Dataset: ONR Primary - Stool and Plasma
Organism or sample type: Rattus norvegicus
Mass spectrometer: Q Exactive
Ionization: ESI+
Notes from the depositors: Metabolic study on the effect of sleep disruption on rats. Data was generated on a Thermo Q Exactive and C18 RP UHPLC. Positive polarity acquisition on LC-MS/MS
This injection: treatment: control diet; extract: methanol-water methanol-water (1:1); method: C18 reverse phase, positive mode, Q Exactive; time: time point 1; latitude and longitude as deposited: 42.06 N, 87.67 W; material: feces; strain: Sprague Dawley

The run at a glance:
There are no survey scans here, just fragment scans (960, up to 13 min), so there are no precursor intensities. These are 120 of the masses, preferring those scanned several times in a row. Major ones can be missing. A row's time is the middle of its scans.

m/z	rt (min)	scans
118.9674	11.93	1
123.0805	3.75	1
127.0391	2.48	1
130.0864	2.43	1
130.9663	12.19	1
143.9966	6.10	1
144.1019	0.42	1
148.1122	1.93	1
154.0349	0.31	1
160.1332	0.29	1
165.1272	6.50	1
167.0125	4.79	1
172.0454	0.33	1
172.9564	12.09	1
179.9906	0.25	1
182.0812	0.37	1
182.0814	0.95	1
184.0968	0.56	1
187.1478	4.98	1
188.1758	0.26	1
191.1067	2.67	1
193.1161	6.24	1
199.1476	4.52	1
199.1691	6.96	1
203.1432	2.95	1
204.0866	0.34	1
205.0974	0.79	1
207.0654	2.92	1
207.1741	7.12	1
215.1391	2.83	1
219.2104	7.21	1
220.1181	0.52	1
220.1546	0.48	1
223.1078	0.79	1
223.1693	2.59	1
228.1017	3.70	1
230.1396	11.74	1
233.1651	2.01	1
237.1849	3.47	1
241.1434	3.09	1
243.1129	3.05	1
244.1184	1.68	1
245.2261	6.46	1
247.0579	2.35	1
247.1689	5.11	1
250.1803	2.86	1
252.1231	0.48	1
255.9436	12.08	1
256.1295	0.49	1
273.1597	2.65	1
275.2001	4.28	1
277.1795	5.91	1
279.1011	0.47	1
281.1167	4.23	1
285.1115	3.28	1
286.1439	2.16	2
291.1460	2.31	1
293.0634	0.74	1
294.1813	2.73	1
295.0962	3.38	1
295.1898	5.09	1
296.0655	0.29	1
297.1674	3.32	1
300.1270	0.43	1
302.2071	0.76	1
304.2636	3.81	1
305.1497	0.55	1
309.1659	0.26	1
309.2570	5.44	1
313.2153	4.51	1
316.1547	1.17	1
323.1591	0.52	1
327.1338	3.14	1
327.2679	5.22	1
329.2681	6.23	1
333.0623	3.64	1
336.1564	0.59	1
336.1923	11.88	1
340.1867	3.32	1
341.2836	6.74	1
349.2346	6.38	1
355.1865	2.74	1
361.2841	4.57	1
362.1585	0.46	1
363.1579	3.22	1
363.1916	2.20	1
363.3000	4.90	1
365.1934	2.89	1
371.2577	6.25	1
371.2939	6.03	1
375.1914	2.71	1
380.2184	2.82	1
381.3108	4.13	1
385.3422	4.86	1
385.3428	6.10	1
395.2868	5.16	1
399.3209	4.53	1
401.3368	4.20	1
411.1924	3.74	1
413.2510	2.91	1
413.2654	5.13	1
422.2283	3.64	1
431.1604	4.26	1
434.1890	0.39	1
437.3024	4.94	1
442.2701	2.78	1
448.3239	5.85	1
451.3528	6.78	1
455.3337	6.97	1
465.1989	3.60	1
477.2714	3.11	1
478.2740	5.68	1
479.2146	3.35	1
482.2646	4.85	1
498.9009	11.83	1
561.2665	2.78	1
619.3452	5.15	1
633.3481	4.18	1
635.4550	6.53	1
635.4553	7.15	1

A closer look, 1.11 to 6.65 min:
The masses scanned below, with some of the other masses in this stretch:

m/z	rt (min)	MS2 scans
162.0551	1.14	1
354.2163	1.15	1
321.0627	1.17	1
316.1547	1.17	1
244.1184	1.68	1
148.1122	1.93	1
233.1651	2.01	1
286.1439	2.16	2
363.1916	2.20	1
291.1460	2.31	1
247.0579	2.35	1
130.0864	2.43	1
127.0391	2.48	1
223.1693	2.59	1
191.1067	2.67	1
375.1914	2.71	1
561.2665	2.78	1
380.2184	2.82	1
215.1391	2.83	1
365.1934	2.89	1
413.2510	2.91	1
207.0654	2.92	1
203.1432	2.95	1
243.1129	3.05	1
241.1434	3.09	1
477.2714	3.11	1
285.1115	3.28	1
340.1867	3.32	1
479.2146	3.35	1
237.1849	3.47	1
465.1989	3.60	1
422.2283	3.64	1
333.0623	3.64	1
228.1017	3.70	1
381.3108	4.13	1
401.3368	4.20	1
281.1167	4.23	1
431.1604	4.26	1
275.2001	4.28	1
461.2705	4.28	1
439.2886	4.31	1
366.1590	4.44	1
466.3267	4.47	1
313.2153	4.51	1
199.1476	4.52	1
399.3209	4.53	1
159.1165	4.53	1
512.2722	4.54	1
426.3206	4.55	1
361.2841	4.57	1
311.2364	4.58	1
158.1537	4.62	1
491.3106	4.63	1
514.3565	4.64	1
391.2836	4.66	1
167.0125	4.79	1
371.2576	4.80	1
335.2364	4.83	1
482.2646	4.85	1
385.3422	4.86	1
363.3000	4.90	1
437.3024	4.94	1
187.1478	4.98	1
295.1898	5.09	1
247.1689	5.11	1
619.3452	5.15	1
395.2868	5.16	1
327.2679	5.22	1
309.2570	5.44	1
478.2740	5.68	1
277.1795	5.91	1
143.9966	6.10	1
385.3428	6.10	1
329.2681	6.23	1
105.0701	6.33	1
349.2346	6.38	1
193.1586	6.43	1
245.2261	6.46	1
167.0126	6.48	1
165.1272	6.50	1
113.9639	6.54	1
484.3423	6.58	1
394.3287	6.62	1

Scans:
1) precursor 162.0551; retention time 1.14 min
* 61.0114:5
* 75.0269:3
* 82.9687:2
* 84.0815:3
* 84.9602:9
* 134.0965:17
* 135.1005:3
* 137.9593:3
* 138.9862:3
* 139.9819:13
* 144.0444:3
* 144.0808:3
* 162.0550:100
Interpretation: Tentative composition C9H8NO2+. A better scan would help confirm this.

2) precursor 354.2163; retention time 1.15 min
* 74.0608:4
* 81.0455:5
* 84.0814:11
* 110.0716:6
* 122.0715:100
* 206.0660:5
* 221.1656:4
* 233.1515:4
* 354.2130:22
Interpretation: Fragments with one fitting formula: 122.0715 C6H8N3+, 110.0716 C5H8N3+, 84.0814 C5H10N+. Tentative formulas, best first: C21H28N3O2+, score 0.23. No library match.

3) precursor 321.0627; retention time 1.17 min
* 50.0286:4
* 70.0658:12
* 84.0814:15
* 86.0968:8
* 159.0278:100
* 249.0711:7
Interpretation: Tentatively 5'-Methylthioinosine, CSCC1OC(n2cnc3c(=O)[nH]cnc32)C(O)C1O (C11H14N4O4S, [M+Na]+). Estimated probability 0.54.
Peak assignments:
70.0658 C4H8N+
84.0814 C5H10N+
86.0968 C5H12N+
159.0278 C5H4N4NaO+ (loss of C6H10O3S)
Candidates for C11H14N4O4S [M+Na]+, with the chance of each:
5'-Methylthioinosine, CSCC1OC(n2cnc3c(=O)[nH]cnc32)C(O)C1O (0.54)
CC1(n2cnc3c(=O)[nH]cnc32)OC(CO)C(O)C1S (0.05)
CSC1OC(Cn2cnc3c(=O)[nH]cnc32)C(O)C1O (0.04)
not listed (0.37)

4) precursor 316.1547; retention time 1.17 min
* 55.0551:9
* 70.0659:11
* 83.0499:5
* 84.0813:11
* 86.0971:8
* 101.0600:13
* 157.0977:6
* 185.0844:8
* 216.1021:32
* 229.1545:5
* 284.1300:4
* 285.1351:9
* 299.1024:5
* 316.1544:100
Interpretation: Composition C18H22NO4+; not identified further. A better scan would help confirm this. Estimated probability 0.96.
Peak assignments:
55.0551 C4H7+
70.0659 C4H8N+
83.0499 C5H7O+
84.0813 C5H10N+
86.0971 C5H12N+
101.0600 C5H9O2+
185.0844 C12H11NO+•
216.1021 C13H14NO2+ (loss of C5H8O2)
284.1300 C17H18NO3+ (loss of CH4O)
285.1351 C17H19NO3+•
316.1544 C18H22NO4+ (precursor)

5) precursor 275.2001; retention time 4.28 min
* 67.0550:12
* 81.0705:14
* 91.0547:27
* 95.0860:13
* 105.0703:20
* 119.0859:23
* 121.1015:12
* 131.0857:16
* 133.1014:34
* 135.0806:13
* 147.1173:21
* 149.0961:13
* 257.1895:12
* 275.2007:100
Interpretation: Composition C18H27O2+; not identified further. Estimated probability 1.00.
Peak assignments:
67.0550 C5H7+
81.0705 C6H9+ (loss of C12H18O2)
91.0547 C7H7+ (loss of C11H20O2)
95.0860 C7H11+ (loss of C11H16O2)
105.0703 C8H9+ (loss of C10H18O2)
119.0859 C9H11+ (loss of C9H16O2)
121.1015 C9H13+ (loss of C9H14O2)
131.0857 C10H11+ (loss of C8H16O2)
133.1014 C10H13+ (loss of C8H14O2)
135.0806 C9H11O+ (loss of C9H16O)
147.1173 C11H15+ (loss of C7H12O2)
149.0961 C10H13O+ (loss of C8H14O)
257.1895 C18H25O+ (loss of H2O)
275.2007 C18H27O2+ (precursor)

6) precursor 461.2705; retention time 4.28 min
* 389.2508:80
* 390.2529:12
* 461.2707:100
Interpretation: Tentatively CCCCCCOCCOCCOCCOCCOCCOCCOCCC(=O)O or a related isomer (C21H42O9, [M+Na]+). Estimated probability 0.51.
Peak assignments:
389.2508 C18H38NaO7+ (loss of C3H4O2)
461.2707 C21H42NaO9+ (precursor)
Candidates for C21H42O9 [M+Na]+, with the chance of each:
CCCCCCOCCOCCOCCOCCOCCOCCOCCC(=O)O (0.38)
CC(O)COC(C)COC(C)COC(C)COC(C)COC(C)COCCC(=O)O (0.17)
CC(O)COC(C)COC(C)COC(C)COC(C)COC(C)COC(C)C(=O)O (in silico) (0.03)
not listed (0.42)

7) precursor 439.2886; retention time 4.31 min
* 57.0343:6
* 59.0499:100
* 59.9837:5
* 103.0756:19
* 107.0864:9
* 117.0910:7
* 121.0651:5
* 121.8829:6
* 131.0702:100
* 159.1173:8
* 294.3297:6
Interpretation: Comes out with scan 6, and together they fit one molecule, C21H42O9, as [M+Na]+ there and [M+H]+ here. The ion is then C21H43O9+.
Peak assignments:
57.0343 C3H5O+
59.0499 C3H7O+
103.0756 C5H11O2+
107.0864 C8H11+
117.0910 C6H13O2+
121.0651 C8H9O+
131.0702 C6H11O3+
159.1173 C12H15+
Candidates for C21H42O9 [M+H]+, with the chance of each:
CC(O)COC(C)COC(C)COC(C)COC(C)COC(C)COC(C)C(=O)O (in silico) (0.17)
CC(O)COC(C)COC(C)COC(C)COC(C)COC(C)COCCC(=O)O (0.08)
not listed (0.75)

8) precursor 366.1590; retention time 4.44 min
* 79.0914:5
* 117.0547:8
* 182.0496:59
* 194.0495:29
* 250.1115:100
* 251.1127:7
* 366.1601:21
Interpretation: C16H24N5O3S+; most likely C16H23N5O3S as [M+H]+. No structure assigned. Estimated probability 0.95. Likely class: Purine nucleosides.
Peak assignments:
117.0547 C5H9O3+
182.0496 C6H8N5S+ (loss of C10H16O3)
194.0495 C7H8N5S+ (loss of C9H16O3)
250.1115 C11H16N5S+ (loss of C5H8O3)
366.1601 C16H24N5O3S+ (precursor)
Candidates for C16H23N5O3S [M+H]+, with the chance of each:
CSc1nc(NCC=C(C)C)c2ncn(C3CC(O)C(CO)O3)c2n1 (in silico) (0.19)
not listed (0.81)

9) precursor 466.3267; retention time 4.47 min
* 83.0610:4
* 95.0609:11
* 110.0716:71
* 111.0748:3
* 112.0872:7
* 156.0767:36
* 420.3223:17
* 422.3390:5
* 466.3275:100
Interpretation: Composition C25H44N3O5+; not identified further. Estimated probability 0.99.
Peak assignments:
83.0610 C4H7N2+
95.0609 C5H7N2+
110.0716 C5H8N3+
112.0872 C5H10N3+
156.0767 C6H10N3O2+
420.3223 C24H42N3O3+ (loss of CH2O2)
422.3390 C24H44N3O3+ (loss of CO2)
466.3275 C25H44N3O5+ (precursor)

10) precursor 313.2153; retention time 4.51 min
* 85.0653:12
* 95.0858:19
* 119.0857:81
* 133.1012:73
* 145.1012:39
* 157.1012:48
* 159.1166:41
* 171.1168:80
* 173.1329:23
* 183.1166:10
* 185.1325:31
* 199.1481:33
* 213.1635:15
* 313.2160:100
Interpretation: Tentative composition C21H29O2+. Estimated probability 0.81.
Peak assignments:
85.0653 C5H9O+
95.0858 C7H11+
119.0857 C9H11+ (loss of C12H18O2)
133.1012 C10H13+ (loss of C11H16O2)
145.1012 C11H13+ (loss of C10H16O2)
157.1012 C12H13+ (loss of C9H16O2)
159.1166 C12H15+ (loss of C9H14O2)
171.1168 C13H15+ (loss of C8H14O2)
173.1329 C13H17+ (loss of C8H12O2)
183.1166 C14H15+ (loss of C7H14O2)
185.1325 C14H17+ (loss of C7H12O2)
199.1481 C15H19+ (loss of C6H10O2)
213.1635 C16H21+ (loss of C5H8O2)
313.2160 C21H29O2+ (precursor)

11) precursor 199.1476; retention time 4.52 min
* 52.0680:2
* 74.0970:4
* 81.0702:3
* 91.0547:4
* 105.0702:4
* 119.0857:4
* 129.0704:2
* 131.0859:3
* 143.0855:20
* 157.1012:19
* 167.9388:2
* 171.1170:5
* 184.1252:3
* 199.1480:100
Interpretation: Composition C15H19+; not identified further. Estimated probability 1.00.
Peak assignments:
81.0702 C6H9+ (loss of C9H10)
91.0547 C7H7+ (loss of C8H12)
105.0702 C8H9+ (loss of C7H10)
119.0857 C9H11+ (loss of C6H8)
129.0704 C10H9+ (loss of C5H10)
131.0859 C10H11+ (loss of C5H8)
143.0855 C11H11+ (loss of C4H8)
157.1012 C12H13+ (loss of C3H6)
171.1170 C13H15+ (loss of C2H4)
184.1252 C14H16+•
199.1480 C15H19+ (precursor)

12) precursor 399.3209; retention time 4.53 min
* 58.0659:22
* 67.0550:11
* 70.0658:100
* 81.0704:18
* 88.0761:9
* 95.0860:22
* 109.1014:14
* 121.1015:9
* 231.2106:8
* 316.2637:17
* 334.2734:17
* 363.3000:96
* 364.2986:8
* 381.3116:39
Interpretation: C22H43N2O4+; most likely C22H42N2O4 as [M+H]+. No structure assigned. Estimated probability 0.93.
Peak assignments:
58.0659 C3H8N+
67.0550 C5H7+
70.0658 C4H8N+
81.0704 C6H9+
88.0761 C4H10NO+
95.0860 C7H11+
109.1014 C8H13+
121.1015 C9H13+
316.2637 C21H34NO+
334.2734 C21H36NO2+
363.3000 C22H39N2O2+ (loss of 2 H2O)
381.3116 C22H41N2O3+ (loss of H2O)

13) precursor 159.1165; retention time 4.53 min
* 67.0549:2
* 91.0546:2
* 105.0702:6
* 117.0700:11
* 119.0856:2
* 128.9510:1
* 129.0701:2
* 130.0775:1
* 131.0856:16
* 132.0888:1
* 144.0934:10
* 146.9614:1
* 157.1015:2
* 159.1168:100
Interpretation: Composition C12H15+; not identified further. Estimated probability 1.00.
Peak assignments:
67.0549 C5H7+ (loss of C7H8)
91.0546 C7H7+ (loss of C5H8)
105.0702 C8H9+ (loss of C4H6)
117.0700 C9H9+ (loss of C3H6)
119.0856 C9H11+ (loss of C3H4)
129.0701 C10H9+ (loss of C2H6)
131.0856 C10H11+ (loss of C2H4)
144.0934 C11H12+•
159.1168 C12H15+ (precursor)

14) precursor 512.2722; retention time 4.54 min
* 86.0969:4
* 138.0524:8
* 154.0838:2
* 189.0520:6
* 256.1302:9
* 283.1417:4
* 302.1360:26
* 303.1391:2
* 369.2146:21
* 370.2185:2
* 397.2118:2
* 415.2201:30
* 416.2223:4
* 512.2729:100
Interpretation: C26H39N3NaO6+; most likely C26H39N3O6 as [M+Na]+. No structure assigned. Estimated probability 0.97. Likely class: Carboxylic acids and derivatives.
Peak assignments:
86.0969 C5H12N+
138.0524 C5H9NNaO2+
154.0838 C6H13NNaO2+
189.0520 C9H10NaO3+
283.1417 C15H20N2NaO2+
369.2146 C20H30N2NaO3+ (loss of C6H9NO3)
415.2201 C21H32N2NaO5+ (loss of C5H7NO)
512.2729 C26H39N3NaO6+ (precursor)

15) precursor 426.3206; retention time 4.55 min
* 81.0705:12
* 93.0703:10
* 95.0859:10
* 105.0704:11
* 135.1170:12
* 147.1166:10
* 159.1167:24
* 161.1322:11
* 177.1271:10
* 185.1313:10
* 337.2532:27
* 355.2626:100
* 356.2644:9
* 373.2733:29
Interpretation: C24H40O5, [M+NH4]+: cholic acid or an isomer (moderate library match). CC(CCC(=O)O)C1CCC2C3C(O)CC4CC(O)CCC4(C)C3CC(O)C12C.
Peak assignments:
81.0705 C6H9+
93.0703 C7H9+
95.0859 C7H11+
105.0704 C8H9+
147.1166 C11H15+
159.1167 C12H15+
161.1322 C12H17+
337.2532 C24H33O+
355.2626 C24H35O2+
373.2733 C24H37O3+ (loss of 2 H2O + NH3)

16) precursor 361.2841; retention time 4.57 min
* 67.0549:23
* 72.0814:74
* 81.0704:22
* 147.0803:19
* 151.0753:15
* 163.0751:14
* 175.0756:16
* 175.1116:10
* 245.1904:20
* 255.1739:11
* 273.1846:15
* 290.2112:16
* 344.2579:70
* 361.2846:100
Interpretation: Composition C22H37N2O2+; not identified further. Estimated probability 0.99.
Peak assignments:
67.0549 C5H7+
72.0814 C4H10N+
81.0704 C6H9+
147.0803 C10H11O+
151.0753 C9H11O2+
163.0751 C10H11O2+ (loss of C12H26N2)
175.0756 C11H11O2+ (loss of C11H26N2)
175.1116 C12H15O+ (loss of C10H22N2O)
245.1904 C17H25O+ (loss of C5H12N2O)
273.1846 C18H25O2+ (loss of C4H12N2)
290.2112 C18H28NO2+ (loss of C4H9N)
344.2579 C22H34NO2+ (loss of NH3)
361.2846 C22H37N2O2+ (precursor)

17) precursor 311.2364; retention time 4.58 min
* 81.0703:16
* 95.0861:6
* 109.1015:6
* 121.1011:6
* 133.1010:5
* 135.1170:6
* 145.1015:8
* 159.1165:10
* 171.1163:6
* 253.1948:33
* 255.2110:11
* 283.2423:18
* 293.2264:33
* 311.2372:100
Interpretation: Tentative composition C22H31O+. Estimated probability 0.50.
Peak assignments:
81.0703 C6H9+
95.0861 C7H11+
109.1015 C8H13+
121.1011 C9H13+ (loss of C13H18O)
133.1010 C10H13+ (loss of C12H18O)
135.1170 C10H15+ (loss of C12H16O)
145.1015 C11H13+ (loss of C11H18O)
159.1165 C12H15+ (loss of C10H16O)
171.1163 C13H15+ (loss of C9H16O)
253.1948 C19H25+ (loss of C3H6O)
255.2110 C19H27+ (loss of C3H4O)
283.2423 C21H31+ (loss of CO)
293.2264 C22H29+ (loss of H2O)
311.2372 C22H31O+ (precursor)
Candidates, with the chance of each:
CC(C=O)C1CCC2C3=CC=C4CC(O)CCC4(C)C3CCC21C as [M+H-H2O]+ (0.29)
CC(C=O)C1CCC2C3C(O)C=C4CC(O)CCC4(C)C3CCC12C as [M+H-2H2O]+ (0.06)
CC(C(=O)O)C1CCC2C3CCC4=CCC=CC4(C)C3CCC12C as [M+H-H2O]+ (0.06)
not listed (0.59)

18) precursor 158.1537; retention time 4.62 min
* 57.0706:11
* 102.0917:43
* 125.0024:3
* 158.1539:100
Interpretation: C9H20NO+; most likely C9H19NO as [M+H]+. No structure assigned. Estimated probability 0.97.
Peak assignments:
57.0706 C4H9+ (loss of C5H11NO)
102.0917 C5H12NO+ (loss of C4H8)
158.1539 C9H20NO+ (precursor)

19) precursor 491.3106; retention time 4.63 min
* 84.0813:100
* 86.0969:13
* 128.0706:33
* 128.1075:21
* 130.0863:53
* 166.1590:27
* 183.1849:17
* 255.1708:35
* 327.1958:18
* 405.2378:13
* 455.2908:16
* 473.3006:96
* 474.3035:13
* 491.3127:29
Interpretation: Tentative composition C27H43N2O6+. Estimated probability 0.77.
Peak assignments:
84.0813 C5H10N+
86.0969 C5H12N+
128.0706 C6H10NO2+
128.1075 C7H14NO+
130.0863 C6H12NO2+
166.1590 C11H20N+
255.1708 C13H23N2O3+
327.1958 C21H27O3+ (loss of C6H16N2O3)
405.2378 C22H33N2O5+ (loss of C5H10O)
455.2908 C27H39N2O4+ (loss of 2 H2O)
473.3006 C27H41N2O5+ (loss of H2O)
491.3127 C27H43N2O6+ (precursor)

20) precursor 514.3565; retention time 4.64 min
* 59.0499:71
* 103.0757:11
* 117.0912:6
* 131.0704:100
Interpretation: C24H52NO10+; most likely C24H48O10 as [M+NH4]+. No structure assigned. Estimated probability 0.98.
Peak assignments:
59.0499 C3H7O+
103.0757 C5H11O2+
117.0912 C6H13O2+
131.0704 C6H11O3+
Candidates for C24H48O10 [M+NH4]+, with the chance of each:
CC(O)COC(C)COC(C)COC(C)COC(C)COC(C)COC(C)COC(C)C(=O)O (in silico) (0.16)
CC(O)COC(C)COC(C)COC(C)C(=O)OC(C)COC(C)COC(C)COC(C)CO (0.08)
CC(O)COC(C)COC(C)COC(C)COC(C)COC(C)COC(C)COCCC(=O)O (0.04)
not listed (0.72)

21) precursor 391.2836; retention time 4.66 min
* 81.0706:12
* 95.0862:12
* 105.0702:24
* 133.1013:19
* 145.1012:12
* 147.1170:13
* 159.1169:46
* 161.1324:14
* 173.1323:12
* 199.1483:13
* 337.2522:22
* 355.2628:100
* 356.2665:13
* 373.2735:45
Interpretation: C24H39O4+; most likely C24H38O4 as [M+H]+. No structure assigned. Estimated probability 0.81.
Peak assignments:
81.0706 C6H9+
95.0862 C7H11+
105.0702 C8H9+
133.1013 C10H13+
145.1012 C11H13+
147.1170 C11H15+
159.1169 C12H15+
161.1324 C12H17+
173.1323 C13H17+
199.1483 C15H19+ (loss of C9H20O4)
337.2522 C24H33O+ (loss of 3 H2O)
355.2628 C24H35O2+ (loss of 2 H2O)
373.2735 C24H37O3+ (loss of H2O)
Candidates for C24H38O4 [M+H]+, with the chance of each:
CC(CCC(=O)O)C1CCC2C3CC(=O)C4CC(O)CCC4(C)C3CCC12C (0.09)
3beta,7beta-Dihydroxychol-5-en-24-oic Acid, CC(CCC(=O)O)C1CCC2C3C(O)C=C4CC(O)CCC4(C)C3CCC12C (0.05)
not listed (0.86)

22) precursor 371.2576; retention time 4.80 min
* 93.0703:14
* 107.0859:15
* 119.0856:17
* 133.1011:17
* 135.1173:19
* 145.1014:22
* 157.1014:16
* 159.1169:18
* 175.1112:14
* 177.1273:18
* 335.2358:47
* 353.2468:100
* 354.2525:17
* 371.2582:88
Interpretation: Composition C24H35O3+; not identified further. Estimated probability 1.00.
Peak assignments:
93.0703 C7H9+
107.0859 C8H11+
119.0856 C9H11+
133.1011 C10H13+
135.1173 C10H15+
145.1014 C11H13+
157.1014 C12H13+
159.1169 C12H15+
175.1112 C12H15O+ (loss of C12H20O2)
177.1273 C12H17O+ (loss of C12H18O2)
353.2468 C24H33O2+ (loss of H2O)
371.2582 C24H35O3+ (precursor)

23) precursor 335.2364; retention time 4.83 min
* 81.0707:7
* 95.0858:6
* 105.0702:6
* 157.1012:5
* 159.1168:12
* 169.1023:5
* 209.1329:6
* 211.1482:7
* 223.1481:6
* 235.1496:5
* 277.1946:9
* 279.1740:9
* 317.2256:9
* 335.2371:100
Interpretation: Tentative composition C24H31O+. Estimated probability 0.80.
Peak assignments:
81.0707 C6H9+
95.0858 C7H11+
105.0702 C8H9+
157.1012 C12H13+ (loss of C12H18O)
159.1168 C12H15+ (loss of C12H16O)
169.1023 C13H13+ (loss of C11H18O)
209.1329 C16H17+ (loss of C8H14O)
211.1482 C16H19+ (loss of C8H12O)
223.1481 C17H19+ (loss of C7H12O)
235.1496 C18H19+ (loss of C6H12O)
277.1946 C21H25+ (loss of C3H6O)
279.1740 C20H23O+ (loss of C4H8)
317.2256 C24H29+ (loss of H2O)
335.2371 C24H31O+ (precursor)

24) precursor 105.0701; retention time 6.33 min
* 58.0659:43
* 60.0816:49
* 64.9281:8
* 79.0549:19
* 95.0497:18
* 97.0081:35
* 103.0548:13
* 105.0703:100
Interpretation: Composition C8H9+; not identified further. A better scan would help confirm this.

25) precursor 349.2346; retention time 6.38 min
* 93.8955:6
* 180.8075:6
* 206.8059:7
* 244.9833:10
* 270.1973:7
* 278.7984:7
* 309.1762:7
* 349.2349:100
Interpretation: Tentative composition C19H34NaO4+. Another ion of the same compound would help confirm this.

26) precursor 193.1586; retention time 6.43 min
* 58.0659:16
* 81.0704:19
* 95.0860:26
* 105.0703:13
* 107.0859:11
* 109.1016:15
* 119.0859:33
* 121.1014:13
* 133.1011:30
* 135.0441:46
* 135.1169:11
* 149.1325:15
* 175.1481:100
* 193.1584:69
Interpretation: C13H21O+; most likely C13H20O as [M+H]+. No structure assigned. Estimated probability 0.80.
Peak assignments:
81.0704 C6H9+ (loss of C7H12O)
95.0860 C7H11+ (loss of C6H10O)
105.0703 C8H9+ (loss of C5H12O)
107.0859 C8H11+ (loss of C5H10O)
109.1016 C8H13+ (loss of C5H8O)
119.0859 C9H11+ (loss of C4H10O)
121.1014 C9H13+ (loss of C4H8O)
133.1011 C10H13+ (loss of C3H8O)
135.1169 C10H15+ (loss of C3H6O)
149.1325 C11H17+ (loss of C2H4O)
175.1481 C13H19+ (loss of H2O)
193.1584 C13H21O+ (precursor)

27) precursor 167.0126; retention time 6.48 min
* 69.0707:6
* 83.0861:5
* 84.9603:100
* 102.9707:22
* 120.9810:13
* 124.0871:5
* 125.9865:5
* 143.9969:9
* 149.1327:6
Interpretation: Likely inorganic or metal-containing ion. Estimated probability 0.80.

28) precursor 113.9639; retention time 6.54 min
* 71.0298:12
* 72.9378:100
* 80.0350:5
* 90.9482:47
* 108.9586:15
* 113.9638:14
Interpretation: Probably not a sample metabolite as such: iron adduct ion, FeC2H4NO+. Estimated probability 0.97.

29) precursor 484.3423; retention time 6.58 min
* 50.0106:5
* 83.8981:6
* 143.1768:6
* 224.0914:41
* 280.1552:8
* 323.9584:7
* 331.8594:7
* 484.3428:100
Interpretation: Tentative formulas, best first: C30H46NO4+, score 0.25. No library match.

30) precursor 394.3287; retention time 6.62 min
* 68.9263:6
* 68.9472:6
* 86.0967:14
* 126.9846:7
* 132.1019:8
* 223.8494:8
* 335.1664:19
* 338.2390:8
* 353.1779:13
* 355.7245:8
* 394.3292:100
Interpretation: Tentative composition C22H45NNaO3+. Another ion of the same compound would help confirm this.

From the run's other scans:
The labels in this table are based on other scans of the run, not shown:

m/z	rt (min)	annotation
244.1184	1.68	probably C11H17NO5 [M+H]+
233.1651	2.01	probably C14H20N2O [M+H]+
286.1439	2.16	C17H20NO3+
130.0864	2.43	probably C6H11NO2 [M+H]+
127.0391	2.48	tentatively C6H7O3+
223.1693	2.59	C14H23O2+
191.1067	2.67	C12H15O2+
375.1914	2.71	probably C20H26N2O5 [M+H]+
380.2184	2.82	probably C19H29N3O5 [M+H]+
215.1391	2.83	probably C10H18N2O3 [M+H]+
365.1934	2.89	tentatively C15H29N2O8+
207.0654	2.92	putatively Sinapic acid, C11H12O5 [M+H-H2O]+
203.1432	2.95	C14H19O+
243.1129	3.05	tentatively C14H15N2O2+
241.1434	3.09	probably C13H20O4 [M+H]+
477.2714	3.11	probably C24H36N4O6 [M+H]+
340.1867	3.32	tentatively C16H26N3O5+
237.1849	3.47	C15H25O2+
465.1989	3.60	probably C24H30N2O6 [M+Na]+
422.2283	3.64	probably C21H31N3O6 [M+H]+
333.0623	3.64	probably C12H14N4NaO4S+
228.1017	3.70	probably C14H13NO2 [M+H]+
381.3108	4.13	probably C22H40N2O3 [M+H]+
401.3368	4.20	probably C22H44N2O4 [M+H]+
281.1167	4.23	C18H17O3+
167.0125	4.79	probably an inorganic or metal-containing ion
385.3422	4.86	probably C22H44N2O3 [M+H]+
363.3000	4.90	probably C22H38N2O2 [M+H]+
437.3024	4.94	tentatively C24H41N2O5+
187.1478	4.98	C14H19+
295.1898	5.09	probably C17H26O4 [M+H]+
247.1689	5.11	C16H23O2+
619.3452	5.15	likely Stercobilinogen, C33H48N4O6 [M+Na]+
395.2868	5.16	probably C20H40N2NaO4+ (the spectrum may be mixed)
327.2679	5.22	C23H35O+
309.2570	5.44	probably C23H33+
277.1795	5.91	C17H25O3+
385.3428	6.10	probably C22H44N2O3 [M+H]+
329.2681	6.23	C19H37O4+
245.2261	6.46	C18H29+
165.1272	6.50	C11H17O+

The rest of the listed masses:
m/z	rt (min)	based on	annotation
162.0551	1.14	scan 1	tentatively C9H8NO2+
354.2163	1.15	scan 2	unknown
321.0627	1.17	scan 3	tentatively 5'-Methylthioinosine, C11H14N4O4S [M+Na]+
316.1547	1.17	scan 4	probably C18H22NO4+
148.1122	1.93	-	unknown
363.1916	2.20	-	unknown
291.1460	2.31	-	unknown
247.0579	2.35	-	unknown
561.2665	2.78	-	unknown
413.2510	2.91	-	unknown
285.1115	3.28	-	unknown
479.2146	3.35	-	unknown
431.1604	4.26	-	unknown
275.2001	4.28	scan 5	C18H27O2+
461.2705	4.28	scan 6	tentatively CCCCCCOCCOCCOCCOCCOCCOCCOCCC(=O)O or an isomer, C21H42O9 [M+Na]+, usually a lab contaminant
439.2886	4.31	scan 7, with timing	probably [M+H]+ of the molecule that gives 461.2705 (tentatively CCCCCCOCCOCCOCCOCCOCCOCCOCCC(=O)O or an isomer), usually a lab contaminant
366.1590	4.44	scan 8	probably C16H23N5O3S [M+H]+
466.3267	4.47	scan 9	C25H44N3O5+
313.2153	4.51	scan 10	tentatively C21H29O2+
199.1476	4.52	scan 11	C15H19+
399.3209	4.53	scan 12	probably C22H42N2O4 [M+H]+
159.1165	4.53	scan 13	C12H15+
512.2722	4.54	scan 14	probably C26H39N3O6 [M+Na]+
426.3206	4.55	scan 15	tentatively cholic acid or an isomer, C24H40O5 [M+NH4]+
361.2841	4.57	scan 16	C22H37N2O2+
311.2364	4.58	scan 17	tentatively C22H31O+
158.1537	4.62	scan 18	probably C9H19NO [M+H]+
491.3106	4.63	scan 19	tentatively C27H43N2O6+
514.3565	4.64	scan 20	probably C24H48O10 [M+NH4]+
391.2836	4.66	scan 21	probably C24H38O4 [M+H]+
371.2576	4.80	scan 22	C24H35O3+
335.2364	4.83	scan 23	tentatively C24H31O+
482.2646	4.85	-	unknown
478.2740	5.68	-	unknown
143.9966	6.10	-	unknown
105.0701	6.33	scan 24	probably C8H9+
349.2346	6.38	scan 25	tentatively C19H34NaO4+
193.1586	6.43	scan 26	probably C13H20O [M+H]+
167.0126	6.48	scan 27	probably an inorganic or metal-containing ion
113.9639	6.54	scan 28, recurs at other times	probably an iron adduct ion (perhaps background, or a peak's tail)
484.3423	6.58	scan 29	unknown
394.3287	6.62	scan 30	tentatively C22H45NNaO3+

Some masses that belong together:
- At 4.28 min, 2 masses probably come from one molecule, tentatively CCCCCCOCCOCCOCCOCCOCCOCCOCCC(=O)O or an isomer (C21H42O9), usually a lab contaminant: 461.2705 [M+Na]+ and 439.2886 [M+H]+.